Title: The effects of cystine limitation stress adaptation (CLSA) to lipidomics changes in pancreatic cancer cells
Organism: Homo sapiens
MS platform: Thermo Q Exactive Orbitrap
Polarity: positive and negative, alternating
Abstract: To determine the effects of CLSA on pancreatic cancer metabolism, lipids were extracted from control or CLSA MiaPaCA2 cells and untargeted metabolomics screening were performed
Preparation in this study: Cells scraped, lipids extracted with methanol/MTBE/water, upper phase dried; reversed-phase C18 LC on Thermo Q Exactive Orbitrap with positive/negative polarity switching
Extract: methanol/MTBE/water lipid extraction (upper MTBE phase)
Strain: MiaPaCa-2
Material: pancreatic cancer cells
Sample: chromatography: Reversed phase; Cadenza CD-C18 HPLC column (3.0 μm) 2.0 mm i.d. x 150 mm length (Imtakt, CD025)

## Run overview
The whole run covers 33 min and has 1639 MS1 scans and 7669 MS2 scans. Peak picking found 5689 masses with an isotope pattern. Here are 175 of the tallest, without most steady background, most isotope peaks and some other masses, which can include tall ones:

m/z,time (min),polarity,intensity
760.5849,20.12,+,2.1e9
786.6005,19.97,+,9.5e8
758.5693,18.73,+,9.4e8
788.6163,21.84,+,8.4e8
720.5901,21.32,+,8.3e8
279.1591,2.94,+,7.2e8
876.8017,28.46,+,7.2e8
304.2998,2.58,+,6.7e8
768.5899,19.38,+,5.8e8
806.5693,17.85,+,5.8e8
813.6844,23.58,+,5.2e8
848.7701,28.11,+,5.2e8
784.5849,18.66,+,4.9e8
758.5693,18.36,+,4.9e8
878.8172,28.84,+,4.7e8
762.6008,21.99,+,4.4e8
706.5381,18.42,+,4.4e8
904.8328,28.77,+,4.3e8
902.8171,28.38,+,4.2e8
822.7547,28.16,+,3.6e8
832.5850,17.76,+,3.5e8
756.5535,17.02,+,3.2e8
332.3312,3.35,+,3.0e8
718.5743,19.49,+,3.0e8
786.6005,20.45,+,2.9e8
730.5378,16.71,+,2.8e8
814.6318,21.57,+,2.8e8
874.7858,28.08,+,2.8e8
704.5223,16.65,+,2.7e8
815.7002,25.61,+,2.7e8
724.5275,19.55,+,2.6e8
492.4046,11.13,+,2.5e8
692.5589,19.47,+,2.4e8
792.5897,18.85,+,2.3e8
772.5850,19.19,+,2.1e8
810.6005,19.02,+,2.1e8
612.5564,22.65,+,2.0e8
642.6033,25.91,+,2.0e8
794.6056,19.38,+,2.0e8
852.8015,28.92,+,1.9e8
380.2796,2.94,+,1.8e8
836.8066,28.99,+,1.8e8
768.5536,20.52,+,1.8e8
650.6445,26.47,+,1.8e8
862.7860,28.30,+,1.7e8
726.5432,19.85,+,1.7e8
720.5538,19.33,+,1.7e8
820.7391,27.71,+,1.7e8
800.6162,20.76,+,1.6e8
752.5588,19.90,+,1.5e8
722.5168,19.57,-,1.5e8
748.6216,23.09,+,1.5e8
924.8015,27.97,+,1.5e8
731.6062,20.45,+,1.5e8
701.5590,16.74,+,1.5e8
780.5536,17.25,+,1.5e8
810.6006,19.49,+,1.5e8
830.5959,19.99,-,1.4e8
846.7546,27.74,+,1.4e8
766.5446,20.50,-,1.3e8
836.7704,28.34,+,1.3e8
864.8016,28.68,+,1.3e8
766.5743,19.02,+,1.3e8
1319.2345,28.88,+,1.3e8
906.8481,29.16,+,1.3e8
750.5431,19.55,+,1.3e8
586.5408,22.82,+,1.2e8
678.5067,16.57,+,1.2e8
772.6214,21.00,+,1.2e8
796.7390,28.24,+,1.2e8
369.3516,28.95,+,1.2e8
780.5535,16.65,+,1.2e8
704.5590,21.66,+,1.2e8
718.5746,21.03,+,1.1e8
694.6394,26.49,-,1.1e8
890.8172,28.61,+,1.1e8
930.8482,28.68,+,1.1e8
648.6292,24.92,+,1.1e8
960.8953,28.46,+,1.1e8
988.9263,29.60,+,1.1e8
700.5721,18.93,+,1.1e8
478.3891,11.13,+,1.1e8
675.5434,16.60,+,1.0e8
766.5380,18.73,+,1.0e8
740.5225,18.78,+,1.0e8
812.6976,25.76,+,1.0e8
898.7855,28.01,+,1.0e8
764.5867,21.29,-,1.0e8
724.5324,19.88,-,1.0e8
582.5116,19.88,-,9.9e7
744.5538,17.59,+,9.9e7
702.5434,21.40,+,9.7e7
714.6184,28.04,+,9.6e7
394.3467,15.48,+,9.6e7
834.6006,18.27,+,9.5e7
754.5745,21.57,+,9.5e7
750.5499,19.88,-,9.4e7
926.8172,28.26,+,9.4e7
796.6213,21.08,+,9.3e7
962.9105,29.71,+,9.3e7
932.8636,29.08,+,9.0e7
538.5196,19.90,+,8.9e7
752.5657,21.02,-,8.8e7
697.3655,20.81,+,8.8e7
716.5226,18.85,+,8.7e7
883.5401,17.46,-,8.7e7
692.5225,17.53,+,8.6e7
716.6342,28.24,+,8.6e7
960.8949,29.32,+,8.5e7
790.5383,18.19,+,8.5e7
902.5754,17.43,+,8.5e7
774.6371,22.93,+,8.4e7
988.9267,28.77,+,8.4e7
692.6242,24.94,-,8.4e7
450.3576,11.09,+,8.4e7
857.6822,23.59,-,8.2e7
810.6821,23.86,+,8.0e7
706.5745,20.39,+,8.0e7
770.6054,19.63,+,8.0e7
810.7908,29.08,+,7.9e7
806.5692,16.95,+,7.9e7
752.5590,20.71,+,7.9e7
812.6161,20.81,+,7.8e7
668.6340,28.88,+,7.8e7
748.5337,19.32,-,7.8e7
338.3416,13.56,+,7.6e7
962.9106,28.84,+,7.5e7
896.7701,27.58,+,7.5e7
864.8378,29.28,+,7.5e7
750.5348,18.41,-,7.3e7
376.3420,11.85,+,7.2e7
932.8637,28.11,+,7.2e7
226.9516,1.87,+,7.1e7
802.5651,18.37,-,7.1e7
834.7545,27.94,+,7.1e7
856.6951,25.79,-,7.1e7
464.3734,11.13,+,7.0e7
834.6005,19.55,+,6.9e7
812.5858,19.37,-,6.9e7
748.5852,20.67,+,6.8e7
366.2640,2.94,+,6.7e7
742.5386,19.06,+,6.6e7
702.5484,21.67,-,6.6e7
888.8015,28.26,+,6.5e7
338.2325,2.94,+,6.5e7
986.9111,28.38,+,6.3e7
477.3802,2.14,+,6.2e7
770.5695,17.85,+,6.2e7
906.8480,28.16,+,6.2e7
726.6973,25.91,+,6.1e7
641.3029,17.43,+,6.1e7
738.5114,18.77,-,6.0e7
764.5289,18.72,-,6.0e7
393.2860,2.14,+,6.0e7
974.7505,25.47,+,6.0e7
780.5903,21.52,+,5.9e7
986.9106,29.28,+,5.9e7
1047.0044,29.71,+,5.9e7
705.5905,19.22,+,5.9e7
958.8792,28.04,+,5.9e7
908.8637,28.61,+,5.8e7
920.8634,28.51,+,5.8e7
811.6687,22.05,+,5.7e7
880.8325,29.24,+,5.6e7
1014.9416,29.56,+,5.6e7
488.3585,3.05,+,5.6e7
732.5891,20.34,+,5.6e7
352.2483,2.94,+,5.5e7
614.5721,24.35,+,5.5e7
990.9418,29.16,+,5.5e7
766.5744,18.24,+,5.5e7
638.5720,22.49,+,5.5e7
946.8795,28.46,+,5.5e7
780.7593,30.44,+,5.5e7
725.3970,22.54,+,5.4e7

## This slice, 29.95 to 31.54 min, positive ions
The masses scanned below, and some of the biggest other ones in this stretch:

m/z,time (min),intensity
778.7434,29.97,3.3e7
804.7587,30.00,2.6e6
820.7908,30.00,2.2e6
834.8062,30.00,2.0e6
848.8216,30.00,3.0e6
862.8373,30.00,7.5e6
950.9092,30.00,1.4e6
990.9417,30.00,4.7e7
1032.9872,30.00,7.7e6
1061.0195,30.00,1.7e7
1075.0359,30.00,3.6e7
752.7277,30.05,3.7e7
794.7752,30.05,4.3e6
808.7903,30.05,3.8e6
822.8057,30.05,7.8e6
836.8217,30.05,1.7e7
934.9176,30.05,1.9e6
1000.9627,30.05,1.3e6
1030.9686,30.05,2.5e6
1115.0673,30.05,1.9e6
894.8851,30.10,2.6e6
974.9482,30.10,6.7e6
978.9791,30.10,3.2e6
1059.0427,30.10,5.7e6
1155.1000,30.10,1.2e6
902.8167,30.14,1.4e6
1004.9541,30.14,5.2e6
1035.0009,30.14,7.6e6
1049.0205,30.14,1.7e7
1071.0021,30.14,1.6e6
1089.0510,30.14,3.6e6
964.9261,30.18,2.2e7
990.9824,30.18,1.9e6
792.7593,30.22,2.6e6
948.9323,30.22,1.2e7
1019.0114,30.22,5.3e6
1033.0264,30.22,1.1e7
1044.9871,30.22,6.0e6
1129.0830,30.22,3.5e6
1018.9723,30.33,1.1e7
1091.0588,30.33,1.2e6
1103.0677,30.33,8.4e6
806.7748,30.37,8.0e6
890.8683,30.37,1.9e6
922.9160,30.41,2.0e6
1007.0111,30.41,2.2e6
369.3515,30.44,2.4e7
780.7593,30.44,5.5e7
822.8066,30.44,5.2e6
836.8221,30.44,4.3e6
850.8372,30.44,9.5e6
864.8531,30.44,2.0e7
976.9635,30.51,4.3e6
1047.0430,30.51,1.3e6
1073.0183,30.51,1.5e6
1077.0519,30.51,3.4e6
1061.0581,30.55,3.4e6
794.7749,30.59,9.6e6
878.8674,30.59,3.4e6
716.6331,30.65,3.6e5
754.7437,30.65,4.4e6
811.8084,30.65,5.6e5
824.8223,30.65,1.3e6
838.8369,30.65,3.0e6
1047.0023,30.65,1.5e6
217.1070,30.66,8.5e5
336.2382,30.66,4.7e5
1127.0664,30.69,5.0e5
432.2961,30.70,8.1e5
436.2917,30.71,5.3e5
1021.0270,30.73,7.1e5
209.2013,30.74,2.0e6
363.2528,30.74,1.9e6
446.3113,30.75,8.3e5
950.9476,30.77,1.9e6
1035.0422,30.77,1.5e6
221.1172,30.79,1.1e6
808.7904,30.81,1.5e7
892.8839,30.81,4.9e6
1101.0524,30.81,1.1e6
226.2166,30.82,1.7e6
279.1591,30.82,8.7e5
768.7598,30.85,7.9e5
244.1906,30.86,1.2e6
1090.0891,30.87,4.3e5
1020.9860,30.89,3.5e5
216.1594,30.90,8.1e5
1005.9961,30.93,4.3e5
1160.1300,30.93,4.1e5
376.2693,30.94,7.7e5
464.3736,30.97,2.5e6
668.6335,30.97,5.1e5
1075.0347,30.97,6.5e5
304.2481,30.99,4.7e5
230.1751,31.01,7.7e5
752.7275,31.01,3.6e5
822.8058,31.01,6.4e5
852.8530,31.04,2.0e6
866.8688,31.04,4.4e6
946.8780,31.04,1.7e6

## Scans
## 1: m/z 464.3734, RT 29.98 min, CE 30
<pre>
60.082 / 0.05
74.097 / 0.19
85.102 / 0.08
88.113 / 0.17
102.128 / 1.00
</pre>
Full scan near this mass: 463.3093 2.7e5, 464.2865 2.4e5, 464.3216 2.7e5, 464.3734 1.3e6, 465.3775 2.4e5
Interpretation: The ion is best explained as C28H50NO4+.
Peak formulas, by exact mass: 102.128 C6H16N+; 88.113 C5H14N+; 85.102 C6H13+; 74.097 C4H12N+; 60.082 C3H10N+

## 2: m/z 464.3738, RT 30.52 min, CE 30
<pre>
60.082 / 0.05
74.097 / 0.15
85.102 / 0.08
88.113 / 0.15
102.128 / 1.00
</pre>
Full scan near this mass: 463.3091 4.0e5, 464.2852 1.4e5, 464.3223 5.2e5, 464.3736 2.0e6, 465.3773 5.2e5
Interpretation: Level 4: C28H50NO4+.
Peak formulas, by exact mass: 102.128 C6H16N+; 88.113 C5H14N+; 85.102 C6H13+; 74.097 C4H12N+; 60.082 C3H10N+

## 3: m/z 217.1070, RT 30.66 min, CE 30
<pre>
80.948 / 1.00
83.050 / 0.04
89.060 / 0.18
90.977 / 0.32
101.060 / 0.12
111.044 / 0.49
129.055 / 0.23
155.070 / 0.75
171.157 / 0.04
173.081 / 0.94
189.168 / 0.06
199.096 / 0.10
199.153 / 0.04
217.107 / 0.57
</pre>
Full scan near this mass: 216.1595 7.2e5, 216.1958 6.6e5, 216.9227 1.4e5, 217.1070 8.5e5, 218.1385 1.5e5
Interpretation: Ion C10H17O5+, likely [M+H]+ of C10H16O5; structure open. Confidence 0.77.
Peak formulas, by exact mass: 217.107 precursor; 199.096 C10H15O4+; 173.081 C8H13O4+; 155.070 C8H11O3+; 129.055 C6H9O3+; 111.044 C6H7O2+; 101.060 C5H9O2+; 89.060 C4H9O2+; 83.050 C5H7O+
Ranked candidates: Lactone G (AA-DEG), O=C1CCCCC(=O)OCCOCCO1 as [M+H]+: 0.29; bis(2-hydroxyethyl) hexanedioate, O=C(CCCCC(=O)OCCO)OCCO as [M+H-H2O]+: 0.05; something else: 0.66

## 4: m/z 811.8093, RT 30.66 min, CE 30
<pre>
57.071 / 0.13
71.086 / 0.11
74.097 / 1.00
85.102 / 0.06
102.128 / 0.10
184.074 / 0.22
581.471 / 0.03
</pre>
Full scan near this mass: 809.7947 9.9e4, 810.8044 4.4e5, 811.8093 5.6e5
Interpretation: Fragments with one fitting formula: 102.128 C6H16N+, 85.102 C6H13+, 74.097 C4H12N+, 71.086 C5H11+, 57.071 C4H9+.

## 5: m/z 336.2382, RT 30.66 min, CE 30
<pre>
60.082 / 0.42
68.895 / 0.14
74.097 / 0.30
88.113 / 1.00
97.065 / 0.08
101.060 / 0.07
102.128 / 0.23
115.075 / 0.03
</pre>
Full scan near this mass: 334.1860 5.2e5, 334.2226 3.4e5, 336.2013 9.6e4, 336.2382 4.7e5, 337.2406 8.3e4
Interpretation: Best ion formula, uncertain: C16H34NO6+. Confidence 0.60.
Peak formulas, by exact mass: 101.060 C5H9O2+; 97.065 C6H9O+

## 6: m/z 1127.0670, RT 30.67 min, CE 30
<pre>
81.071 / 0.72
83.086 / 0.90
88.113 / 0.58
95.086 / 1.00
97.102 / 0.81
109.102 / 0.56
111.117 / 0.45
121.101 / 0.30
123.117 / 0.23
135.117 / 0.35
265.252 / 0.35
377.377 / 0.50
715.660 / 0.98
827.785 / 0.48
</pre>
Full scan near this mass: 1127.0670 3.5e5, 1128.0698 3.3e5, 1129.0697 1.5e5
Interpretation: Best ion formula, uncertain: C73H140NO6+. This spectrum alone may not be enough to confirm it. Confidence 0.72.
Peak formulas, by exact mass: 827.785 C55H103O4+; 715.660 C47H87O4+; 377.377 C26H49O+; 265.252 C18H33O+; 135.117 C10H15+; 123.117 C9H15+; 121.101 C9H13+; 111.117 C8H15+; 109.102 C8H13+; 97.102 C7H13+; 95.086 C7H11+; 83.086 C6H11+; 81.071 C6H9+

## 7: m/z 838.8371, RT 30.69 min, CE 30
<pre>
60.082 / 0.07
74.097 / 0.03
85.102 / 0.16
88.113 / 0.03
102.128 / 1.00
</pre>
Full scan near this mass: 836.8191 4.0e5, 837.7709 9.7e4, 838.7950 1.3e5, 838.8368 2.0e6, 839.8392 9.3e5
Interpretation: Fragments with one fitting formula: 102.128 C6H16N+, 85.102 C6H13+, 60.082 C3H10N+.

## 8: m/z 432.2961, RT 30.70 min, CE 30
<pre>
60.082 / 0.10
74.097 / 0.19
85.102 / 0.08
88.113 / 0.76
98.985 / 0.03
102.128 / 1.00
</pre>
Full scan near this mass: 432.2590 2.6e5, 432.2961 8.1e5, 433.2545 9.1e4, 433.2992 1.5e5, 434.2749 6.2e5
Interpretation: Best ion formula, uncertain: C22H42NO7+. Confidence 0.50.
Peak formulas, by exact mass: 85.102 C6H13+

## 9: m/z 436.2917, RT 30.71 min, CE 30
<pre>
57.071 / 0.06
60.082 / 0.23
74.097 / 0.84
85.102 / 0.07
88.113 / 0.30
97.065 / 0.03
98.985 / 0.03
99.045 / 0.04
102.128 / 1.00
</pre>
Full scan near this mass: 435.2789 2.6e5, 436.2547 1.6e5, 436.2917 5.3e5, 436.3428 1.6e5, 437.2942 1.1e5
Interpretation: Ranked ion formulas (unconfirmed): C21H42NO8+, score 0.61. Under C21H42NO8+: fragments: 85.102 C6H13+, 57.071 C4H9+.

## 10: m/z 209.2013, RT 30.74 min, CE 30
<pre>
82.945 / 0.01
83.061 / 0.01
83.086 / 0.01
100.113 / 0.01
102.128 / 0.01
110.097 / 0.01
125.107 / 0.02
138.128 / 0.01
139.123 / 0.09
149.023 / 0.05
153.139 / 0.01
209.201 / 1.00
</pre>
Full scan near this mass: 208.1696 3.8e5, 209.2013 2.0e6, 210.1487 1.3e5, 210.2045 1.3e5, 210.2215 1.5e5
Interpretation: Best ion formula, uncertain: C13H25N2+. Confidence 0.87.
Peak formulas, by exact mass: 209.201 precursor; 153.139 C9H17N2+; 139.123 C8H15N2+; 138.128 C9H16N+; 125.107 C7H13N2+; 110.097 C7H12N+; 102.128 C6H16N+; 100.113 C6H14N+; 83.086 C6H11+; 83.061 C4H7N2+

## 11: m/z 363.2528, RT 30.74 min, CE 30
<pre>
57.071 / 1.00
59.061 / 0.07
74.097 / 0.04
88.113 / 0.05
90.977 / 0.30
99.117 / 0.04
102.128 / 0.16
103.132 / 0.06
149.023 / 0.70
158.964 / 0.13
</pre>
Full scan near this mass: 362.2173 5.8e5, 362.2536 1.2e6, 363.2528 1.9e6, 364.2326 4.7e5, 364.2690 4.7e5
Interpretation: Fragments with one fitting formula: 102.128 C6H16N+, 88.113 C5H14N+, 59.061 C2H7N2+, 57.071 C4H9+.

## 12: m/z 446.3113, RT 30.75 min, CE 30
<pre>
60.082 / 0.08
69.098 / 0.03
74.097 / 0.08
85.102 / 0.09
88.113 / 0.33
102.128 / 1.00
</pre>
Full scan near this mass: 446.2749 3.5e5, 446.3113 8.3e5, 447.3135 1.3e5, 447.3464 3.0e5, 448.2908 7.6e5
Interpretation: Ranked ion formulas (unconfirmed): C23H44NO7+, score 0.89. Under C23H44NO7+: assigned product ions: 102.128 C6H16N+, 88.113 C5H14N+, 85.102 C6H13+, 74.097 C4H12N+, 60.082 C3H10N+.

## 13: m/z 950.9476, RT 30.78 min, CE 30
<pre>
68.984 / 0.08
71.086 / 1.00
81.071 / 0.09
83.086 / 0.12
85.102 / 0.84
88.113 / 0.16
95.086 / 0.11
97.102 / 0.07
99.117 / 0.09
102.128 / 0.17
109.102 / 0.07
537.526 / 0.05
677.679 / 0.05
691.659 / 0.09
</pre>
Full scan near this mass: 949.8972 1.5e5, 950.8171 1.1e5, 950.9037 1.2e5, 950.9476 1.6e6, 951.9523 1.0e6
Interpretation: Fragments with one fitting formula: 109.102 C8H13+, 102.128 C6H16N+, 99.117 C7H15+, 97.102 C7H13+, 95.086 C7H11+, 88.113 C5H14N+, 85.102 C6H13+, 83.086 C6H11+, 81.071 C6H9+, 71.086 C5H11+.

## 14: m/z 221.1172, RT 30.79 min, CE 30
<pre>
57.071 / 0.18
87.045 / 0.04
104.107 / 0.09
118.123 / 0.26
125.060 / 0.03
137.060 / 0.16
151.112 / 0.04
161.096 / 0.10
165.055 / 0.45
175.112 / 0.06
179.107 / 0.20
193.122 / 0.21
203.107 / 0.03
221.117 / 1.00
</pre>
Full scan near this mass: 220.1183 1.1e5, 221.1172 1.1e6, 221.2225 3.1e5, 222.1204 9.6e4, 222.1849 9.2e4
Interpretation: Ion C13H17O3+, likely [M+H]+ of C13H16O3; structure open. Confidence 0.80.
Peak formulas, by exact mass: 221.117 precursor; 203.107 C13H15O2+; 193.122 C12H17O2+; 179.107 C11H15O2+; 175.112 C12H15O+; 165.055 C9H9O3+; 161.096 C11H13O+; 151.112 C10H15O+; 137.060 C8H9O2+; 125.060 C7H9O2+; 87.045 C4H7O2+; 57.071 C4H9+

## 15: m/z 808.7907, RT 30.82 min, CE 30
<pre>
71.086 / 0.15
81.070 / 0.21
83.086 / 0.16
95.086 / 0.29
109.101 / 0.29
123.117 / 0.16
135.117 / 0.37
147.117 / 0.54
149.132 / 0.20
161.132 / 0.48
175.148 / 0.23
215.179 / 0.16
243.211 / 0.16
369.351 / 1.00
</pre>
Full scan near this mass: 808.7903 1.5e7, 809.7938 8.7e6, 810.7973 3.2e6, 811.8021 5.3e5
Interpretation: Tentatively the lipid CE 28:1 (C55H98O2, [M+NH4]+). Confidence 0.77.
Peak formulas, by exact mass: 369.351 C27H45+; 243.211 C18H27+; 215.179 C16H23+; 175.148 C13H19+; 161.132 C12H17+; 149.132 C11H17+; 147.117 C11H15+; 135.117 C10H15+; 123.117 C9H15+; 109.101 C8H13+; 95.086 C7H11+; 83.086 C6H11+; 81.070 C6H9+; 71.086 C5H11+

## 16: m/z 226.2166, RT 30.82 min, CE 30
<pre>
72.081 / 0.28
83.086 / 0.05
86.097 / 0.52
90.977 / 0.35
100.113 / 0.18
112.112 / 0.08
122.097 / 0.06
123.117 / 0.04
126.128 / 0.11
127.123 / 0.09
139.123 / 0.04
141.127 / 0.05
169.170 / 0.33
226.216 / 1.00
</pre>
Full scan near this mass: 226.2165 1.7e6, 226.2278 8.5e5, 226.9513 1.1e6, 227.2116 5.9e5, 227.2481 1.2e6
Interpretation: Ion C14H28NO+, likely [M+H]+ of C14H27NO; structure open. Confidence 0.73. The spectrum may be mixed.
Peak formulas, by exact mass: 226.216 precursor; 141.127 C9H17O+; 126.128 C8H16N+; 123.117 C9H15+; 122.097 C8H12N+; 112.112 C7H14N+; 100.113 C6H14N+; 86.097 C5H12N+; 83.086 C6H11+; 72.081 C4H10N+

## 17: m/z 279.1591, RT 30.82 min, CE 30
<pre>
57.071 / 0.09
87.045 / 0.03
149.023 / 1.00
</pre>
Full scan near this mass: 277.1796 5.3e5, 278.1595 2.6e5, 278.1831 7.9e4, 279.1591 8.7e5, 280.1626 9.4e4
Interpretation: Ion C16H23O4+, likely [M+H]+ of C16H22O4; structure open. Confidence 0.99. Likely class: Benzene and substituted derivatives.
Peak formulas, by exact mass: 149.023 C8H5O3+; 57.071 C4H9+

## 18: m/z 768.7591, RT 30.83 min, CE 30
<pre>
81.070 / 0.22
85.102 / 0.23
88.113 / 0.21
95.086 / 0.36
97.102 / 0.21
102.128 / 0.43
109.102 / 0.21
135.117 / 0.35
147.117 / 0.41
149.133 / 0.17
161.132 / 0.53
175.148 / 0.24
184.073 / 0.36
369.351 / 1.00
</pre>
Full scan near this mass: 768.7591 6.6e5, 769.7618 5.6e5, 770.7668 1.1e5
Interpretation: Fragments with one fitting formula: 161.132 C12H17+, 149.133 C11H17+, 147.117 C11H15+, 135.117 C10H15+, 109.102 C8H13+, 102.128 C6H16N+, 97.102 C7H13+, 95.086 C7H11+, 88.113 C5H14N+, 85.102 C6H13+, 81.070 C6H9+.

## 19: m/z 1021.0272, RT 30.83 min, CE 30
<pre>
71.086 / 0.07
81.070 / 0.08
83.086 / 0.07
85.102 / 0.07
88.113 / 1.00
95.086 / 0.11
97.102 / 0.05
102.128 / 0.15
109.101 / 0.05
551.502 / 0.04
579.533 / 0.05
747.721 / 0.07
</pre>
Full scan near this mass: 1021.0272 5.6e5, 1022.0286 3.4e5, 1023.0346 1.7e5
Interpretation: Fragments with one fitting formula: 109.101 C8H13+, 102.128 C6H16N+, 97.102 C7H13+, 95.086 C7H11+, 88.113 C5H14N+, 85.102 C6H13+, 83.086 C6H11+, 81.070 C6H9+, 71.086 C5H11+.

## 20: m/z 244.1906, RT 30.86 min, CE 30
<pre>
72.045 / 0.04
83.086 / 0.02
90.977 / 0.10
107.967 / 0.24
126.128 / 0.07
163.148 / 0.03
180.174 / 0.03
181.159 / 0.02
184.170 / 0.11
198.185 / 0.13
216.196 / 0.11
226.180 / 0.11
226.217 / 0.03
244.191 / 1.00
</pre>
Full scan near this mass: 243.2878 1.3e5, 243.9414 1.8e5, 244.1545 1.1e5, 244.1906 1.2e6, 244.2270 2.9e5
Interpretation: The ion is C13H26NO3+. Confidence 0.99.
Peak formulas, by exact mass: 244.191 precursor; 226.180 C13H24NO2+; 216.196 C12H26NO2+; 198.185 C12H24NO+; 184.170 C11H22NO+; 181.159 C12H21O+; 180.174 C12H22N+; 163.148 C12H19+; 126.128 C8H16N+; 83.086 C6H11+; 72.045 C3H6NO+

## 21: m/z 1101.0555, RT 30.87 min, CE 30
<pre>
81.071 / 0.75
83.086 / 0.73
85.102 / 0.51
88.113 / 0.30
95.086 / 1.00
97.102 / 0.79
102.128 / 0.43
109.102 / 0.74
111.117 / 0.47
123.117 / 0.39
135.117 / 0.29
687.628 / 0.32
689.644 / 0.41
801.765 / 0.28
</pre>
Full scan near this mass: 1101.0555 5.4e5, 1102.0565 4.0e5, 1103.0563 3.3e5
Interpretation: Best ion formula, uncertain: C71H138NO6+. Confidence 0.84.
Peak formulas, by exact mass: 689.644 C45H85O4+; 687.628 C45H83O4+; 135.117 C10H15+; 123.117 C9H15+; 111.117 C8H15+; 109.102 C8H13+; 97.102 C7H13+; 95.086 C7H11+; 85.102 C6H13+; 83.086 C6H11+; 81.071 C6H9+

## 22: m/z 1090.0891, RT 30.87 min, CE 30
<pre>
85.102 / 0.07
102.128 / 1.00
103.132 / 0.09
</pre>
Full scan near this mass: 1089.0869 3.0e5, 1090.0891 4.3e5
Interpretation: Fragments with one fitting formula: 102.128 C6H16N+, 85.102 C6H13+.

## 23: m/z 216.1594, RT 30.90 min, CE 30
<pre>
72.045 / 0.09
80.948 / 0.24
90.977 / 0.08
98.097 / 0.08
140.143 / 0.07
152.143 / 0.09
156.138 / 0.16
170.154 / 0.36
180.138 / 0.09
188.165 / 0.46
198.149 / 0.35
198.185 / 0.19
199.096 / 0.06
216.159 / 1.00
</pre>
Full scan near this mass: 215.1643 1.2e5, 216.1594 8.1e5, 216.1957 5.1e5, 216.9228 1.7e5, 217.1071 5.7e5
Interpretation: Ion C11H22NO3+, likely [M+H]+ of C11H21NO3; structure open. Confidence 0.80.
Peak formulas, by exact mass: 216.159 precursor; 198.149 C11H20NO2+; 188.165 C10H22NO2+; 180.138 C11H18NO+; 170.154 C10H20NO+; 156.138 C9H18NO+; 152.143 C10H18N+; 140.143 C9H18N+; 98.097 C6H12N+; 72.045 C3H6NO+

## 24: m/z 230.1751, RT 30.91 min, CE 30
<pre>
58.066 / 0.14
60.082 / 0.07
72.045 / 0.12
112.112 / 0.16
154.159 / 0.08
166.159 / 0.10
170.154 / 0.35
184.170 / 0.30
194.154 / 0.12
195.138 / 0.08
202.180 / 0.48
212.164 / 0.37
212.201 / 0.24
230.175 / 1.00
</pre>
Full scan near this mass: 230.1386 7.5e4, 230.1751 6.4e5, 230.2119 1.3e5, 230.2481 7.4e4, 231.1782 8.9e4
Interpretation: The ion is C12H24NO3+. Confidence 0.97.
Peak formulas, by exact mass: 230.175 precursor; 212.164 C12H22NO2+; 202.180 C11H24NO2+; 195.138 C12H19O2+; 194.154 C12H20NO+; 184.170 C11H22NO+; 170.154 C10H20NO+; 166.159 C11H20N+; 154.159 C10H20N+; 112.112 C7H14N+; 72.045 C3H6NO+; 60.082 C3H10N+; 58.066 C3H8N+

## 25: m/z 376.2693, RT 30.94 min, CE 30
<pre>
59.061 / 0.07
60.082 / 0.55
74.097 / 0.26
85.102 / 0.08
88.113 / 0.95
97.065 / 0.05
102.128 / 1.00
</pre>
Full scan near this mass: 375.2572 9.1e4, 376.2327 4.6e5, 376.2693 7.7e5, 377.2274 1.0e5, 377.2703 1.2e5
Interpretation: Best ion formula, uncertain: C19H38NO6+. Confidence 0.60.
Peak formulas, by exact mass: 97.065 C6H9O+; 85.102 C6H13+

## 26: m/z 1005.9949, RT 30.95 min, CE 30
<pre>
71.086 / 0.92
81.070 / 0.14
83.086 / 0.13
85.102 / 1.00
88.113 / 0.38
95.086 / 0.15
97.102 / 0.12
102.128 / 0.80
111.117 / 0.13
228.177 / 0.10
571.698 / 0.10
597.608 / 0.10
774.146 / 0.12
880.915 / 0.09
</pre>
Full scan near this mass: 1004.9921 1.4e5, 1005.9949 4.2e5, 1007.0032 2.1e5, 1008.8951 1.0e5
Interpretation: Fragments with one fitting formula: 111.117 C8H15+, 102.128 C6H16N+, 97.102 C7H13+, 95.086 C7H11+, 88.113 C5H14N+, 85.102 C6H13+, 83.086 C6H11+, 81.070 C6H9+, 71.086 C5H11+.

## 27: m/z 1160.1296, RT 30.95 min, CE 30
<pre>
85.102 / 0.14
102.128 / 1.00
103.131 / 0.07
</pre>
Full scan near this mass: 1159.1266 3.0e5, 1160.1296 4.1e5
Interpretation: Fragments with one fitting formula: 102.128 C6H16N+, 85.102 C6H13+.

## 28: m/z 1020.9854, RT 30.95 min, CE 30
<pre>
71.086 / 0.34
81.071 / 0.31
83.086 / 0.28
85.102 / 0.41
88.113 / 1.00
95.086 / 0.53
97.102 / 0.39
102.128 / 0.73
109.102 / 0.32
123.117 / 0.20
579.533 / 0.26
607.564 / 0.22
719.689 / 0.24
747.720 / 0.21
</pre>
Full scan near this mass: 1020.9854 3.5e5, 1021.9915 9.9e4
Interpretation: The ion is C65H130NO6+. Confidence 0.94.
Peak formulas, by exact mass: 747.720 C49H95O4+; 719.689 C47H91O4+; 607.564 C39H75O4+; 579.533 C37H71O4+; 123.117 C9H15+; 109.102 C8H13+; 97.102 C7H13+; 95.086 C7H11+; 85.102 C6H13+; 83.086 C6H11+; 81.071 C6H9+; 71.086 C5H11+

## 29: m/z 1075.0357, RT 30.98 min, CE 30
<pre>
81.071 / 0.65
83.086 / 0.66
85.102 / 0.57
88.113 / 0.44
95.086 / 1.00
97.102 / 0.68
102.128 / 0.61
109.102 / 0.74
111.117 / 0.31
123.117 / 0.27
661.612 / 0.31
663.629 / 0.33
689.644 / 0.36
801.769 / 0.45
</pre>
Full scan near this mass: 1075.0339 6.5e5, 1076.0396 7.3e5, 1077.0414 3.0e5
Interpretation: Best ion formula, uncertain: C69H136NO6+. Confidence 0.86. Likely class: Glycerolipids.
Peak formulas, by exact mass: 801.769 C53H101O4+; 689.644 C45H85O4+; 663.629 C43H83O4+; 661.612 C43H81O4+; 123.117 C9H15+; 111.117 C8H15+; 109.102 C8H13+; 97.102 C7H13+; 95.086 C7H11+; 85.102 C6H13+; 83.086 C6H11+; 81.071 C6H9+

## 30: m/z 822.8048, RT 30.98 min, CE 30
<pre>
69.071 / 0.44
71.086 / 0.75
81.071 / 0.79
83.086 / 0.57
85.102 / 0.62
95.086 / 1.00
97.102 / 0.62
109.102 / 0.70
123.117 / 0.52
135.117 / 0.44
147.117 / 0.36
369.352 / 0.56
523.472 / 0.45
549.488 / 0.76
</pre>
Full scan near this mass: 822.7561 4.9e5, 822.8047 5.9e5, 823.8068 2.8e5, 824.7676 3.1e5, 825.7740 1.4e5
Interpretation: Best ion formula, uncertain: C56H104NO2+. Confidence 0.69.
Peak formulas, by exact mass: 369.352 C27H45+; 147.117 C11H15+; 135.117 C10H15+; 123.117 C9H15+; 109.102 C8H13+; 97.102 C7H13+; 95.086 C7H11+; 85.102 C6H13+; 83.086 C6H11+; 81.071 C6H9+; 71.086 C5H11+; 69.071 C5H9+

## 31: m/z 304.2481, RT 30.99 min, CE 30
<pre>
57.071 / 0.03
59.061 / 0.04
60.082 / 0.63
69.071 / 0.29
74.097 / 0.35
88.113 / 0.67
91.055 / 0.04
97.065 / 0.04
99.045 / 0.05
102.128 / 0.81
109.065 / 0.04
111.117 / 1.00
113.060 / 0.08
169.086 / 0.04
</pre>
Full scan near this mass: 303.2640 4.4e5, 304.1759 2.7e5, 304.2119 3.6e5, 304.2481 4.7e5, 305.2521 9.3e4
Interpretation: The ion is C16H34NO4+. Confidence 0.94.
Peak formulas, by exact mass: 113.060 C6H9O2+; 111.117 C8H15+; 99.045 C5H7O2+; 97.065 C6H9O+; 91.055 C7H7+; 69.071 C5H9+

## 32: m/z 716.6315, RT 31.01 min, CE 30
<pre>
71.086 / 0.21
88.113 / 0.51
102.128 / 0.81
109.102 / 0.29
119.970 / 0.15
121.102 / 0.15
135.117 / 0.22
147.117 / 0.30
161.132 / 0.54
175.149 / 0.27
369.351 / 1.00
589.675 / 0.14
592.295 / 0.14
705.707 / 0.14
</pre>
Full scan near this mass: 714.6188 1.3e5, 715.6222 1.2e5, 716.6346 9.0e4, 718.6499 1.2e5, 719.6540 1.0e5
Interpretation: Best ion formula, uncertain: C49H82NO2+. Confidence 0.76.
Peak formulas, by exact mass: 369.351 C27H45+; 175.149 C13H19+; 161.132 C12H17+; 147.117 C11H15+; 135.117 C10H15+; 121.102 C9H13+; 109.102 C8H13+; 71.086 C5H11+

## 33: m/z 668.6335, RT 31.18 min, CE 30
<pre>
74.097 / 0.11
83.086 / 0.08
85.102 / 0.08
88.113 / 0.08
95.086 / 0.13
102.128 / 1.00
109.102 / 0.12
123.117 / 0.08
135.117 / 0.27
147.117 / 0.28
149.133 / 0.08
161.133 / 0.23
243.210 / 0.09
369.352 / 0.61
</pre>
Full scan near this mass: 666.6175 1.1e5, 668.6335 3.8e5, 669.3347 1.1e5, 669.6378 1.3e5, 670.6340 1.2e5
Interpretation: The ion is C45H82NO2+. Confidence 0.98. Likely class: Steroids and steroid derivatives.
Peak formulas, by exact mass: 369.352 C27H45+; 243.210 C18H27+; 161.133 C12H17+; 149.133 C11H17+; 147.117 C11H15+; 135.117 C10H15+; 123.117 C9H15+; 109.102 C8H13+; 95.086 C7H11+; 85.102 C6H13+; 83.086 C6H11+

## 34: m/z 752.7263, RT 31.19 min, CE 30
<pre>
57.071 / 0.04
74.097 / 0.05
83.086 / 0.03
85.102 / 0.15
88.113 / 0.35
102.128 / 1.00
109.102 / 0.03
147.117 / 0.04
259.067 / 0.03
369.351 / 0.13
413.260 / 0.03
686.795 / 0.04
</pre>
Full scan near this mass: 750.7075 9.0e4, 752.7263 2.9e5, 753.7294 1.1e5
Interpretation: Best ion formula, uncertain: C51H94NO2+. Confidence 0.84.
Peak formulas, by exact mass: 369.351 C27H45+; 85.102 C6H13+; 57.071 C4H9+

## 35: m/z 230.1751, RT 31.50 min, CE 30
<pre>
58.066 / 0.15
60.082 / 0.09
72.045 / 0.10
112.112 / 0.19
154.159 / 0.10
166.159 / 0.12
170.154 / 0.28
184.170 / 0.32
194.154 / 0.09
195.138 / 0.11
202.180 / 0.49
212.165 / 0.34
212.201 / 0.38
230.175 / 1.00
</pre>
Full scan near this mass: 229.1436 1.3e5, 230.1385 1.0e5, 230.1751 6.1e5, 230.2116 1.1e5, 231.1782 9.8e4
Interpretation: The ion is C12H24NO3+. Confidence 0.97.
Peak formulas, by exact mass: 230.175 precursor; 212.165 C12H22NO2+; 202.180 C11H24NO2+; 195.138 C12H19O2+; 194.154 C12H20NO+; 184.170 C11H22NO+; 170.154 C10H20NO+; 166.159 C11H20N+; 154.159 C10H20N+; 112.112 C7H14N+; 72.045 C3H6NO+; 60.082 C3H10N+; 58.066 C3H8N+

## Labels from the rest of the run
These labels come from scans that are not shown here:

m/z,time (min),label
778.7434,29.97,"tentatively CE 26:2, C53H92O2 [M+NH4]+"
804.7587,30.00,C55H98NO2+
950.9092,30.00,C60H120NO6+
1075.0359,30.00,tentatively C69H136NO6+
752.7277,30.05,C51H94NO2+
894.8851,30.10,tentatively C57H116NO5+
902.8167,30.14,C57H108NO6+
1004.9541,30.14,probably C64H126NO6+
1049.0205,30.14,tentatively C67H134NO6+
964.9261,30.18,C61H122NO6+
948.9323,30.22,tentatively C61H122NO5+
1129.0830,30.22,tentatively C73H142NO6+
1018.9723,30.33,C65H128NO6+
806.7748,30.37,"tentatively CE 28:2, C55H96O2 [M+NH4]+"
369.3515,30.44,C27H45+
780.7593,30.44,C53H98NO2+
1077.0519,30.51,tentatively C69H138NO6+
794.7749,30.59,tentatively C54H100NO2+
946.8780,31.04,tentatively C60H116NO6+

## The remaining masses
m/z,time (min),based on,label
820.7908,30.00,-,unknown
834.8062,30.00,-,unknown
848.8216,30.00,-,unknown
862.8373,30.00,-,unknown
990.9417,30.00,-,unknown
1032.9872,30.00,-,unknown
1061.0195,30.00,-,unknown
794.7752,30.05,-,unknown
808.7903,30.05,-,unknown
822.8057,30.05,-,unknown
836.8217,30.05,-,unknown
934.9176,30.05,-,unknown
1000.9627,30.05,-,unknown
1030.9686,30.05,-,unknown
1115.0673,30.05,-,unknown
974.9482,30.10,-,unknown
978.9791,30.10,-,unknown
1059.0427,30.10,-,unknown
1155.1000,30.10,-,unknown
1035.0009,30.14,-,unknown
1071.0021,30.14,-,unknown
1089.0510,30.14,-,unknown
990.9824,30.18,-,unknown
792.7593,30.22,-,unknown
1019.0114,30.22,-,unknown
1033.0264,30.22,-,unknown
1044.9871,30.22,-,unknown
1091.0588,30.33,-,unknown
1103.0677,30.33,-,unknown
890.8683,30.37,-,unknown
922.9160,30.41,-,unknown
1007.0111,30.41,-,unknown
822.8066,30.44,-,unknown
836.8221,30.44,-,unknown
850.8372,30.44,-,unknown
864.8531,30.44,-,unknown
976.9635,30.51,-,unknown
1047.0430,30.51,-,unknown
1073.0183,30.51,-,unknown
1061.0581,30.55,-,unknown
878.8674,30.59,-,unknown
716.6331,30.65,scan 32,tentatively C49H82NO2+
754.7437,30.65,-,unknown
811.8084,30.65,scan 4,unknown
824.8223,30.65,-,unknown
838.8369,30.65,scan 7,unknown
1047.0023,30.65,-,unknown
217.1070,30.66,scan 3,probably C10H16O5 [M+H]+
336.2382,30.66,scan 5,tentatively C16H34NO6+
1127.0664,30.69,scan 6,tentatively C73H140NO6+
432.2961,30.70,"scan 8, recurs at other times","tentatively C22H42NO7+ (perhaps background, or a peak's tail)"
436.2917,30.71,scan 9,unknown
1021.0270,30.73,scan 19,unknown
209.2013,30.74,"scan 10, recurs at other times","tentatively C13H25N2+ (perhaps background, or a peak's tail)"
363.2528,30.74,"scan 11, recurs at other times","unknown (perhaps background, or a peak's tail)"
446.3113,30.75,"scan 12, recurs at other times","unknown (perhaps background, or a peak's tail)"
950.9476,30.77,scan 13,unknown
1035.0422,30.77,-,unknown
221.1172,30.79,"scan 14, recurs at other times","probably C13H16O3 [M+H]+ (perhaps background, or a peak's tail)"
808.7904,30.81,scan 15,"tentatively CE 28:1, C55H98O2 [M+NH4]+"
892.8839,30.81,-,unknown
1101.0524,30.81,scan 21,tentatively C71H138NO6+
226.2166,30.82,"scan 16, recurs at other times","probably C14H27NO [M+H]+ (the spectrum may be mixed) (perhaps background, or a peak's tail)"
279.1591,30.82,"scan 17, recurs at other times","probably C16H22O4 [M+H]+ (perhaps background, or a peak's tail)"
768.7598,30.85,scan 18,unknown
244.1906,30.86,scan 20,C13H26NO3+
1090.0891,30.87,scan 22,unknown
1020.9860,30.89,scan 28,C65H130NO6+
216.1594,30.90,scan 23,probably C11H21NO3 [M+H]+
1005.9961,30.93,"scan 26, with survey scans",probably an isotope peak of 1004.9957
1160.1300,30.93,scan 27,unknown
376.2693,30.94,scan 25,tentatively C19H38NO6+
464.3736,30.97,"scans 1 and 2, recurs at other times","C28H50NO4+ (perhaps background, or a peak's tail)"
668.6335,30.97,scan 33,C45H82NO2+
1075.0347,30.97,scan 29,tentatively C69H136NO6+
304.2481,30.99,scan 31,C16H34NO4+
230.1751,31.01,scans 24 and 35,C12H24NO3+
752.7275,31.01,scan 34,tentatively C51H94NO2+
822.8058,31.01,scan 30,tentatively C56H104NO2+
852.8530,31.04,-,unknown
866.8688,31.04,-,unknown